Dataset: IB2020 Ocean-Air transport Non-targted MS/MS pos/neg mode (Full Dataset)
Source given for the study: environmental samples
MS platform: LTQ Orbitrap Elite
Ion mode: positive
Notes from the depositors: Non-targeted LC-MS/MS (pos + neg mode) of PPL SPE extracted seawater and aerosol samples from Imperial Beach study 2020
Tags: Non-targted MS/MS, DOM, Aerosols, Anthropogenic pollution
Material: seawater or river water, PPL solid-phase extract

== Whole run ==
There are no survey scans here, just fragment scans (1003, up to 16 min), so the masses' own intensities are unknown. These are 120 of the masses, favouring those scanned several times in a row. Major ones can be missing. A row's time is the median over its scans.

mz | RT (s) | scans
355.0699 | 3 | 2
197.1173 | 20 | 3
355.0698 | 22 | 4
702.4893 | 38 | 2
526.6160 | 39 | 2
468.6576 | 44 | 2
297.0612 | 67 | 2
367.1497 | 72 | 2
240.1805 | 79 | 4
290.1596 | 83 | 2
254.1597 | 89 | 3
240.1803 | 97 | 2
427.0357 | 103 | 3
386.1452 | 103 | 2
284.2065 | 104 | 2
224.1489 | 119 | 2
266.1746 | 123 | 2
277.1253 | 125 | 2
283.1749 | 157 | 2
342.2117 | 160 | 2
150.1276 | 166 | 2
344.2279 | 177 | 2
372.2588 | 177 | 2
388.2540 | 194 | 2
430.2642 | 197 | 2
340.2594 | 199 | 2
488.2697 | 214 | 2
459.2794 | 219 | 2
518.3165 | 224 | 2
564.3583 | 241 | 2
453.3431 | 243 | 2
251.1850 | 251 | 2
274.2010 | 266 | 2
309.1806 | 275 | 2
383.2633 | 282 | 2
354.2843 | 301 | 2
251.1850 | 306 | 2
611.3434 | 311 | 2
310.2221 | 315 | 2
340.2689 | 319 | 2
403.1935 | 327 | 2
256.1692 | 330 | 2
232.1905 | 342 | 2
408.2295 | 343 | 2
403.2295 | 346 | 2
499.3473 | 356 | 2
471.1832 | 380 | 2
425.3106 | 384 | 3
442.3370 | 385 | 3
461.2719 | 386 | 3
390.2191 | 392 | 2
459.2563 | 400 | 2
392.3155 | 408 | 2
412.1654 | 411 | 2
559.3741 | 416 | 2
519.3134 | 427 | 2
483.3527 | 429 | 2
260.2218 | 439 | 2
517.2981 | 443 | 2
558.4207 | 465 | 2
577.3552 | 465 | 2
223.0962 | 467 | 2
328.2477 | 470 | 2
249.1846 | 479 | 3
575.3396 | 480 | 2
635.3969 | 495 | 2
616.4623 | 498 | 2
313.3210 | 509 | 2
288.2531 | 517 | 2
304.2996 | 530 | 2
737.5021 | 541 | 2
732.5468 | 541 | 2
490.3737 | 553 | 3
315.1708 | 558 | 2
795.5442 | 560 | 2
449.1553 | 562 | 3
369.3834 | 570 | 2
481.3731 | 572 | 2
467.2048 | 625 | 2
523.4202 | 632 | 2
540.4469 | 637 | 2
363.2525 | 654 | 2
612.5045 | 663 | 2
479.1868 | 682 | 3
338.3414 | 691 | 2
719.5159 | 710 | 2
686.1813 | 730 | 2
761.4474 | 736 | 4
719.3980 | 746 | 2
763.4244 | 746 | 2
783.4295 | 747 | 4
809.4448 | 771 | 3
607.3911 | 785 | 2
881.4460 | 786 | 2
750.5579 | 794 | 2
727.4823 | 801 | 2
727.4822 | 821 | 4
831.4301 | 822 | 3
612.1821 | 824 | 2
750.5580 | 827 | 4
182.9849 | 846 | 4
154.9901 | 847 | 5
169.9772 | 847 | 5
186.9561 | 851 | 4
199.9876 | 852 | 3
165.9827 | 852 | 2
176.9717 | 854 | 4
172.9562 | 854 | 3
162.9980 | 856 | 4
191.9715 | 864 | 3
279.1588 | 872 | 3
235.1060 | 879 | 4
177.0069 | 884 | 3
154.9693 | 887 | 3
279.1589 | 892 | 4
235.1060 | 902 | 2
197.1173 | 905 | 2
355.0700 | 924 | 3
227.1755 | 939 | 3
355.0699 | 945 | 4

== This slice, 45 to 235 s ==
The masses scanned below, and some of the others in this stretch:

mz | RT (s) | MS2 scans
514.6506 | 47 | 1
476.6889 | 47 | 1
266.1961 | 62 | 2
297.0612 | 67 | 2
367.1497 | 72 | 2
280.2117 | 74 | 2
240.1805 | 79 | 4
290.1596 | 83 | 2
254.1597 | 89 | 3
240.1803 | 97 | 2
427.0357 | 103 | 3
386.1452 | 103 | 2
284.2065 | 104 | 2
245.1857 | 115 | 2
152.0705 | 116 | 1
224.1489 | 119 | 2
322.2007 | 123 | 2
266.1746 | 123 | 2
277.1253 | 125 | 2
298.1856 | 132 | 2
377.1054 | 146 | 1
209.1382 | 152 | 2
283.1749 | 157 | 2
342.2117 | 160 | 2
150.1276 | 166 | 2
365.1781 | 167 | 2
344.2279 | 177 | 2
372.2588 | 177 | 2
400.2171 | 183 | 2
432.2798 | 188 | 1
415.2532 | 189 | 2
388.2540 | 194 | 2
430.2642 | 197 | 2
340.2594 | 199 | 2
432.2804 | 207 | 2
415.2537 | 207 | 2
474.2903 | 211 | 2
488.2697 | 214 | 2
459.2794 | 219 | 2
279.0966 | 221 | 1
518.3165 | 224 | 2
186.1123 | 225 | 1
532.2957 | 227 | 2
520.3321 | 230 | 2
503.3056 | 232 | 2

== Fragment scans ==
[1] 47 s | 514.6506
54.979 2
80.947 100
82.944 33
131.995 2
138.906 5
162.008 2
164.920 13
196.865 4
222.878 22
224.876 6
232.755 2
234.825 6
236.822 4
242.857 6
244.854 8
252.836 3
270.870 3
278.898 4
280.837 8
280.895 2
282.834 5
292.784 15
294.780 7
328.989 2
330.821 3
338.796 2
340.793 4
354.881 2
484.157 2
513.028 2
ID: Likely inorganic or metal-containing ion.

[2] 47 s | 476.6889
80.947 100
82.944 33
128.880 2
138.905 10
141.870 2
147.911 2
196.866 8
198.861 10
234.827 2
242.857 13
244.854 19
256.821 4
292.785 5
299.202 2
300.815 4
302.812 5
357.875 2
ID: Likely inorganic or metal-containing ion.

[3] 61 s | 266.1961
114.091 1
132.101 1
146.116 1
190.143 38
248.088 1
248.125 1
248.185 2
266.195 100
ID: Ion formula probably C12H28NO5+.
Fragment ions:
m/z 266.195 C12H28NO5+ (precursor)
m/z 248.185 C12H26NO4+
m/z 190.143 C9H20NO3+

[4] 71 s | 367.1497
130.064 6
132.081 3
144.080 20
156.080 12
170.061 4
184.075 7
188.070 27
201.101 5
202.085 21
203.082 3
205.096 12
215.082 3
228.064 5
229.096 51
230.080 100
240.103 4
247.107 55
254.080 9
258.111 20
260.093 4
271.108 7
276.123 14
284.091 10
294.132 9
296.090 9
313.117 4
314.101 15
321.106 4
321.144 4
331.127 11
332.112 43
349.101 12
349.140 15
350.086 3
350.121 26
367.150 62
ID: Level 3: C17H22N2O7 | [M+H]+ | Tryptophan 2-C-mannoside or isomer | NC(Cc1c(C2OC(CO)C(O)C(O)C2O)[nH]c2ccccc12)C(=O)O.
Fragment ions:
m/z 367.150 C17H23N2O7+ (precursor)
m/z 350.121 C17H20NO7+
m/z 332.112 C17H18NO6+
m/z 331.127 C17H19N2O5+
m/z 247.107 C13H15N2O3+
m/z 230.080 C13H12NO3+
m/z 229.096 C13H13N2O2+
m/z 205.096 C11H13N2O2+
m/z 144.080 C10H10N+

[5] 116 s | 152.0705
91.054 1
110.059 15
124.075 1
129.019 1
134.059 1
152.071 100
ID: Ion formula C8H10NO2+; adduct and structure open.
Fragment ions:
m/z 152.071 C8H10NO2+ (precursor)
m/z 134.059 C8H8NO+
m/z 124.075 C7H10NO+
m/z 110.059 C6H8NO+
m/z 91.054 C7H7+

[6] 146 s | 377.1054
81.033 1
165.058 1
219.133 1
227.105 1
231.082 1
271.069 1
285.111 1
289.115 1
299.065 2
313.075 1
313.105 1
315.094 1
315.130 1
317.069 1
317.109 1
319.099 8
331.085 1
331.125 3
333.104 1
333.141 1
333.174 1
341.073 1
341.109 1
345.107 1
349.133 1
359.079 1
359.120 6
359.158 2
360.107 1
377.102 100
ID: Likely iron adduct ion: FeC13H27N3O4S+.

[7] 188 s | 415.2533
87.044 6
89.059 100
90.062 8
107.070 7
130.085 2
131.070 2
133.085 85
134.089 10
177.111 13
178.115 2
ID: Formula C18H38O10, ion [M+H]+. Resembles Nonaethylene glycol (OCCOCCOCCOCCOCCOCCOCCOCCOCCO) but not peak for peak; possibly an isomer.
Fragment ions:
m/z 177.111 C8H17O4+
m/z 133.085 C6H13O3+
m/z 131.070 C6H11O3+
m/z 107.070 C4H11O3+
m/z 89.059 C4H9O2+
m/z 87.044 C4H7O2+

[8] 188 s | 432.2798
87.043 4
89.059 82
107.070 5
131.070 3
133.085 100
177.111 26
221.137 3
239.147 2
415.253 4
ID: Appears at about the same time as scan 7, and the two masses fit one molecule, C18H38O10, as [M+H]+ there and [M+NH4]+ here. [M+NH4]+ of C18H38O10, probably Nonaethylene glycol, OCCOCCOCCOCCOCCOCCOCCOCCOCCO.
Fragment ions:
m/z 415.253 C18H39O10+
m/z 177.111 C8H17O4+ (piece *CCOCCOCCOCCO)
m/z 133.085 C6H13O3+ (piece *CCOCCOCCO)
m/z 107.070 C4H11O3+ (piece *OCCOCCO)
m/z 89.059 C4H9O2+ (piece *CCOCCO)
m/z 87.043 C4H7O2+
Possible structures for C18H38O10 [M+NH4]+ (probability):
Nonaethylene glycol, OCCOCCOCCOCCOCCOCCOCCOCCOCCO, p=0.88
none of these, p=0.12

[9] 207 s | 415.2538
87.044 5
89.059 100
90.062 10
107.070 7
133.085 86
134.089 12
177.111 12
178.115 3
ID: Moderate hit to Nonaethylene glycol, OCCOCCOCCOCCOCCOCCOCCOCCOCCO; C18H38O10 as [M+H]+. The formula is firmer than the structure.
Fragment ions:
m/z 177.111 C8H17O4+
m/z 133.085 C6H13O3+
m/z 107.070 C4H11O3+
m/z 89.059 C4H9O2+
m/z 87.044 C4H7O2+

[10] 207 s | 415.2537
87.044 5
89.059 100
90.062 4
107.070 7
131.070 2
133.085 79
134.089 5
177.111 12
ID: Level 3: C18H38O10 | [M+H]+ | Nonaethylene glycol or isomer | OCCOCCOCCOCCOCCOCCOCCOCCOCCO.
Fragment ions:
m/z 177.111 C8H17O4+
m/z 133.085 C6H13O3+
m/z 131.070 C6H11O3+
m/z 107.070 C4H11O3+
m/z 89.059 C4H9O2+
m/z 87.044 C4H7O2+

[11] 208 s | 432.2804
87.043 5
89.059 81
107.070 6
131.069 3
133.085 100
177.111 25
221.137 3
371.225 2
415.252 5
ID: Appears at about the same time as scan 9, and the two masses fit one molecule, C18H38O10, as [M+H]+ there and [M+NH4]+ here. [M+NH4]+ of C18H38O10, probably Nonaethylene glycol, OCCOCCOCCOCCOCCOCCOCCOCCOCCO. Likely class: Organooxygen compounds.
Fragment ions:
m/z 415.252 C18H39O10+
m/z 177.111 C8H17O4+ (piece *CCOCCOCCOCCO)
m/z 133.085 C6H13O3+ (piece *CCOCCOCCO)
m/z 107.070 C4H11O3+ (piece *OCCOCCO)
m/z 89.059 C4H9O2+ (piece *CCOCCO)
m/z 87.043 C4H7O2+
Possible structures for C18H38O10 [M+NH4]+ (probability):
Nonaethylene glycol, OCCOCCOCCOCCOCCOCCOCCOCCOCCO, p=0.88
none of these, p=0.12

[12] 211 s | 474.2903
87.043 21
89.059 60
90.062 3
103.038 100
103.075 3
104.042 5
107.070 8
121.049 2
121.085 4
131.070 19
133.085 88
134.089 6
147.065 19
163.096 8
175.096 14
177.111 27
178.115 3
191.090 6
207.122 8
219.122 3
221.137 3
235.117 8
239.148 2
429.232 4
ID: Likely formula C20H40O11 ([M+NH4]+, ion C20H44NO11+).
Fragment ions:
m/z 429.232 C18H37O11+
m/z 235.117 C10H19O6+
m/z 207.122 C9H19O5+
m/z 191.090 C8H15O5+
m/z 177.111 C8H17O4+
m/z 175.096 C8H15O4+
m/z 163.096 C7H15O4+
m/z 147.065 C6H11O4+
m/z 133.085 C6H13O3+
m/z 131.070 C6H11O3+
m/z 107.070 C4H11O3+
m/z 103.038 C4H7O3+
m/z 89.059 C4H9O2+
m/z 87.043 C4H7O2+
Possible structures for C20H40O11 [M+NH4]+ (probability):
CCOC(=O)COCCOCCOCCOCCOCCOCCOCCOCCO (in silico), p=0.19
none of these, p=0.81

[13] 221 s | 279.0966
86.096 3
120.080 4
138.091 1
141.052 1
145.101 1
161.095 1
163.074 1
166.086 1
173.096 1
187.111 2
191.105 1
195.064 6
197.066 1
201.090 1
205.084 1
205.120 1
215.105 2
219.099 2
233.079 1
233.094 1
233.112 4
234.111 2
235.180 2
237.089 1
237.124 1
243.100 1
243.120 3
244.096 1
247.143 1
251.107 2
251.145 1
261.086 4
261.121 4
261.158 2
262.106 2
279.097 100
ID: Neutral losses: H2O to 261.086, HCl to 243.120. By mass alone: 166.086 C9H12NO2+, 138.091 C8H12NO+, 120.080 C8H10N+, 86.096 C5H12N+. Often a marker: 120.080 (phenylalanine immonium), 86.096 (leucine or isoleucine immonium); isomers are possible.

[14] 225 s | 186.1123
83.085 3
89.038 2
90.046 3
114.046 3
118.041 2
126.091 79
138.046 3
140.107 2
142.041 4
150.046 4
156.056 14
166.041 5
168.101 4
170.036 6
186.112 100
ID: Likely formula C9H15NO3 ([M+H]+, ion C9H16NO3+).
Fragment ions:
m/z 186.112 C9H16NO3+ (precursor)
m/z 168.101 C9H14NO2+
m/z 126.091 C7H12NO+
m/z 83.085 C6H11+

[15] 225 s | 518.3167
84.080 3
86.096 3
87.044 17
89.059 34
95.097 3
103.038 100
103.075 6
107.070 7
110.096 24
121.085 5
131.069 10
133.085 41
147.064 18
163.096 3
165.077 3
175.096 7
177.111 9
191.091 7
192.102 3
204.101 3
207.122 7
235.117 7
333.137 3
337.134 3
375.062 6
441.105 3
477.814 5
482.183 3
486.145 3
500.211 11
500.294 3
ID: Ion formula C22H48NO12+; adduct and structure open.
Fragment ions:
m/z 235.117 C10H19O6+
m/z 207.122 C9H19O5+
m/z 191.091 C8H15O5+
m/z 177.111 C8H17O4+
m/z 175.096 C8H15O4+
m/z 147.064 C6H11O4+
m/z 133.085 C6H13O3+
m/z 131.069 C6H11O3+
m/z 121.085 C5H13O3+
m/z 107.070 C4H11O3+
m/z 103.075 C5H11O2+
m/z 103.038 C4H7O3+
m/z 89.059 C4H9O2+
m/z 87.044 C4H7O2+

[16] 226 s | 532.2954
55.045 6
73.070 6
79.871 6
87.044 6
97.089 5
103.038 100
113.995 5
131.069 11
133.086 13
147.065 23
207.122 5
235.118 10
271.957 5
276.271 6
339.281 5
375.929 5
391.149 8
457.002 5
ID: Likely formula C22H42O13 ([M+NH4]+, ion C22H46NO13+).
Fragment ions:
m/z 207.122 C9H19O5+
m/z 147.065 C6H11O4+
m/z 133.086 C6H13O3+
m/z 131.069 C6H11O3+
m/z 103.038 C4H7O3+
m/z 87.044 C4H7O2+
Possible structures for C22H42O13 [M+NH4]+ (probability):
COC(=O)CCOCCOCCOCCOCCOCCOCCOCCOCCOCC(=O)O, p=0.20
O=CCOCCOCCOCCOCCOCCOCCOCCOCCOCCOCC(=O)O, p=0.18
COC(=O)COCCOCCOCCOCCOCCOCCOCCOCCOCC(=O)OC, p=0.06
CC(=O)OCCOCCOCCOCCOCCOCCOCCOCCOCCOCC(=O)O, p=0.06
none of these, p=0.50

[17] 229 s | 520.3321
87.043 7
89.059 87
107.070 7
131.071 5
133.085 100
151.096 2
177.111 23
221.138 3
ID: Neutral formula C22H46O12 ([M+NH4]+); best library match undecaethylene glycol, SMILES OCCOCCOCCOCCOCCOCCOCCOCCOCCOCCOCCO. A positional isomer or stereoisomer could give the same spectrum.
Fragment ions:
m/z 221.138 C10H21O5+ (piece *CCOCCOCCOCCOCCO)
m/z 177.111 C8H17O4+ (piece *CCOCCOCCOCCO)
m/z 133.085 C6H13O3+ (piece *CCOCCOCCO)
m/z 131.071 C6H11O3+
m/z 89.059 C4H9O2+ (piece *CCOCCO)
m/z 87.043 C4H7O2+

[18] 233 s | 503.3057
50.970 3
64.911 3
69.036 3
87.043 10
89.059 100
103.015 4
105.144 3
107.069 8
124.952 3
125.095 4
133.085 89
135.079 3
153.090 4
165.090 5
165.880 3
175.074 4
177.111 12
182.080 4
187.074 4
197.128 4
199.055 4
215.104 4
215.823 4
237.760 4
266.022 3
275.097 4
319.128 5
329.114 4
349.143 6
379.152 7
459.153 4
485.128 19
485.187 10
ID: Comes out with scan 17, and the two masses fit one molecule, C22H46O12, as [M+NH4]+ there and [M+H]+ here. undecaethylene glycol, OCCOCCOCCOCCOCCOCCOCCOCCOCCOCCOCCO or a close isomer (C22H46O12, [M+H]+).
Fragment ions:
m/z 187.074 C12H11O2+
m/z 177.111 C8H17O4+
m/z 165.090 C10H13O2+
m/z 133.085 C6H13O3+
m/z 107.069 C4H11O3+
m/z 89.059 C4H9O2+
m/z 87.043 C4H7O2+
Possible structures for C22H46O12 [M+H]+ (probability):
undecaethylene glycol, OCCOCCOCCOCCOCCOCCOCCOCCOCCOCCOCCO, p=0.47
none of these, p=0.53

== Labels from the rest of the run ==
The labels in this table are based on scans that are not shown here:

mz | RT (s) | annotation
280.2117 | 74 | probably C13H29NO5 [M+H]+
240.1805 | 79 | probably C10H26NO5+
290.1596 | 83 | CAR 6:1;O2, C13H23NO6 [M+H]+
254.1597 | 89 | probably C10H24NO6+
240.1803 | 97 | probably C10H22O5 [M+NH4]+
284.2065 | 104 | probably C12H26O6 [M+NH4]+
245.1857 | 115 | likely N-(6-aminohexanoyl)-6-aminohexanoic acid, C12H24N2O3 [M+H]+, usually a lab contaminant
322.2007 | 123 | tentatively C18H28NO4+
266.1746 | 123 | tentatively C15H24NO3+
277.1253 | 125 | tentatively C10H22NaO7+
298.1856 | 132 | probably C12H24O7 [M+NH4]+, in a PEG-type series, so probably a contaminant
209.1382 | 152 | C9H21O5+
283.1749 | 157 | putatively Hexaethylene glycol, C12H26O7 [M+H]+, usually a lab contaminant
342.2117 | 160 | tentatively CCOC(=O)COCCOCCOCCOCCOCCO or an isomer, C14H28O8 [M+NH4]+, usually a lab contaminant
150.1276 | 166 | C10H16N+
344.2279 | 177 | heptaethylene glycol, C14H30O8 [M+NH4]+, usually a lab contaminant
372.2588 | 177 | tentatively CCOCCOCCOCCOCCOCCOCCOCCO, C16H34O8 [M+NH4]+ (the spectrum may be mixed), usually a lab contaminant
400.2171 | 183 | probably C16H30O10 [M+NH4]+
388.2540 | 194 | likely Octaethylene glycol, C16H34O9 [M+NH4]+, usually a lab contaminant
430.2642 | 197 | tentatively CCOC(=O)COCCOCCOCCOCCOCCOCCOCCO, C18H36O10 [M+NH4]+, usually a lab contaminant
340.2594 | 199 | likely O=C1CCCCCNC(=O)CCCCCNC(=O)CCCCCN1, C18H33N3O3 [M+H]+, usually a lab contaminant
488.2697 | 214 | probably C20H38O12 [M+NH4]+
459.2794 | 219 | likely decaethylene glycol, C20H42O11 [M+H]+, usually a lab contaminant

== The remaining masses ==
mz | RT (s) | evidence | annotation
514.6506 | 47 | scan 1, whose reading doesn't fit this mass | unknown
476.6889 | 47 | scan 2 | probably an inorganic or metal-containing ion
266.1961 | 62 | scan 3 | tentatively C12H28NO5+
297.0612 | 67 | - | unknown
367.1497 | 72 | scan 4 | tentatively Tryptophan 2-C-mannoside or an isomer, C17H22N2O7 [M+H]+
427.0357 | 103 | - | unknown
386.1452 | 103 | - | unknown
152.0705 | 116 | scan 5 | C8H10NO2+
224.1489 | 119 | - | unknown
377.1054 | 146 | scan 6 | probably an iron adduct ion
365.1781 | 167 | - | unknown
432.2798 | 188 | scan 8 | likely Nonaethylene glycol, C18H38O10 [M+NH4]+, usually a lab contaminant
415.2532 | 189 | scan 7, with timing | probably [M+H]+ of the molecule that gives 432.2798 (likely Nonaethylene glycol), usually a lab contaminant
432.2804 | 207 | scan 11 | likely Nonaethylene glycol, C18H38O10 [M+NH4]+, usually a lab contaminant
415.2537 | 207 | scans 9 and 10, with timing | probably [M+H]+ of the molecule that gives 432.2804 (likely Nonaethylene glycol), usually a lab contaminant
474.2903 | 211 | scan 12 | probably C20H40O11 [M+NH4]+, in a PEG-type series, so probably a contaminant
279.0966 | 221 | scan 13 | unknown
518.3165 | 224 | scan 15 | C22H48NO12+, in a PEG-type series, so probably a contaminant
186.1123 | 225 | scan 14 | probably C9H15NO3 [M+H]+
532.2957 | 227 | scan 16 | probably C22H42O13 [M+NH4]+
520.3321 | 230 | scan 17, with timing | probably [M+NH4]+ of the molecule that gives 503.3056 (undecaethylene glycol or an isomer), usually a lab contaminant
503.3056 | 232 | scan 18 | undecaethylene glycol or an isomer, C22H46O12 [M+H]+, usually a lab contaminant

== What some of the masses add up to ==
- At 188 s, 2 masses probably come from one molecule, likely Nonaethylene glycol (C18H38O10), usually a lab contaminant: 432.2798 [M+NH4]+ and 415.2532 [M+H]+.
- At 207 s, 2 masses probably come from one molecule, likely Nonaethylene glycol (C18H38O10), usually a lab contaminant: 432.2804 [M+NH4]+ and 415.2537 [M+H]+.
- At 232 s, 2 masses probably come from one molecule, undecaethylene glycol or an isomer (C22H46O12), usually a lab contaminant: 503.3056 [M+H]+ and 520.3321 [M+NH4]+.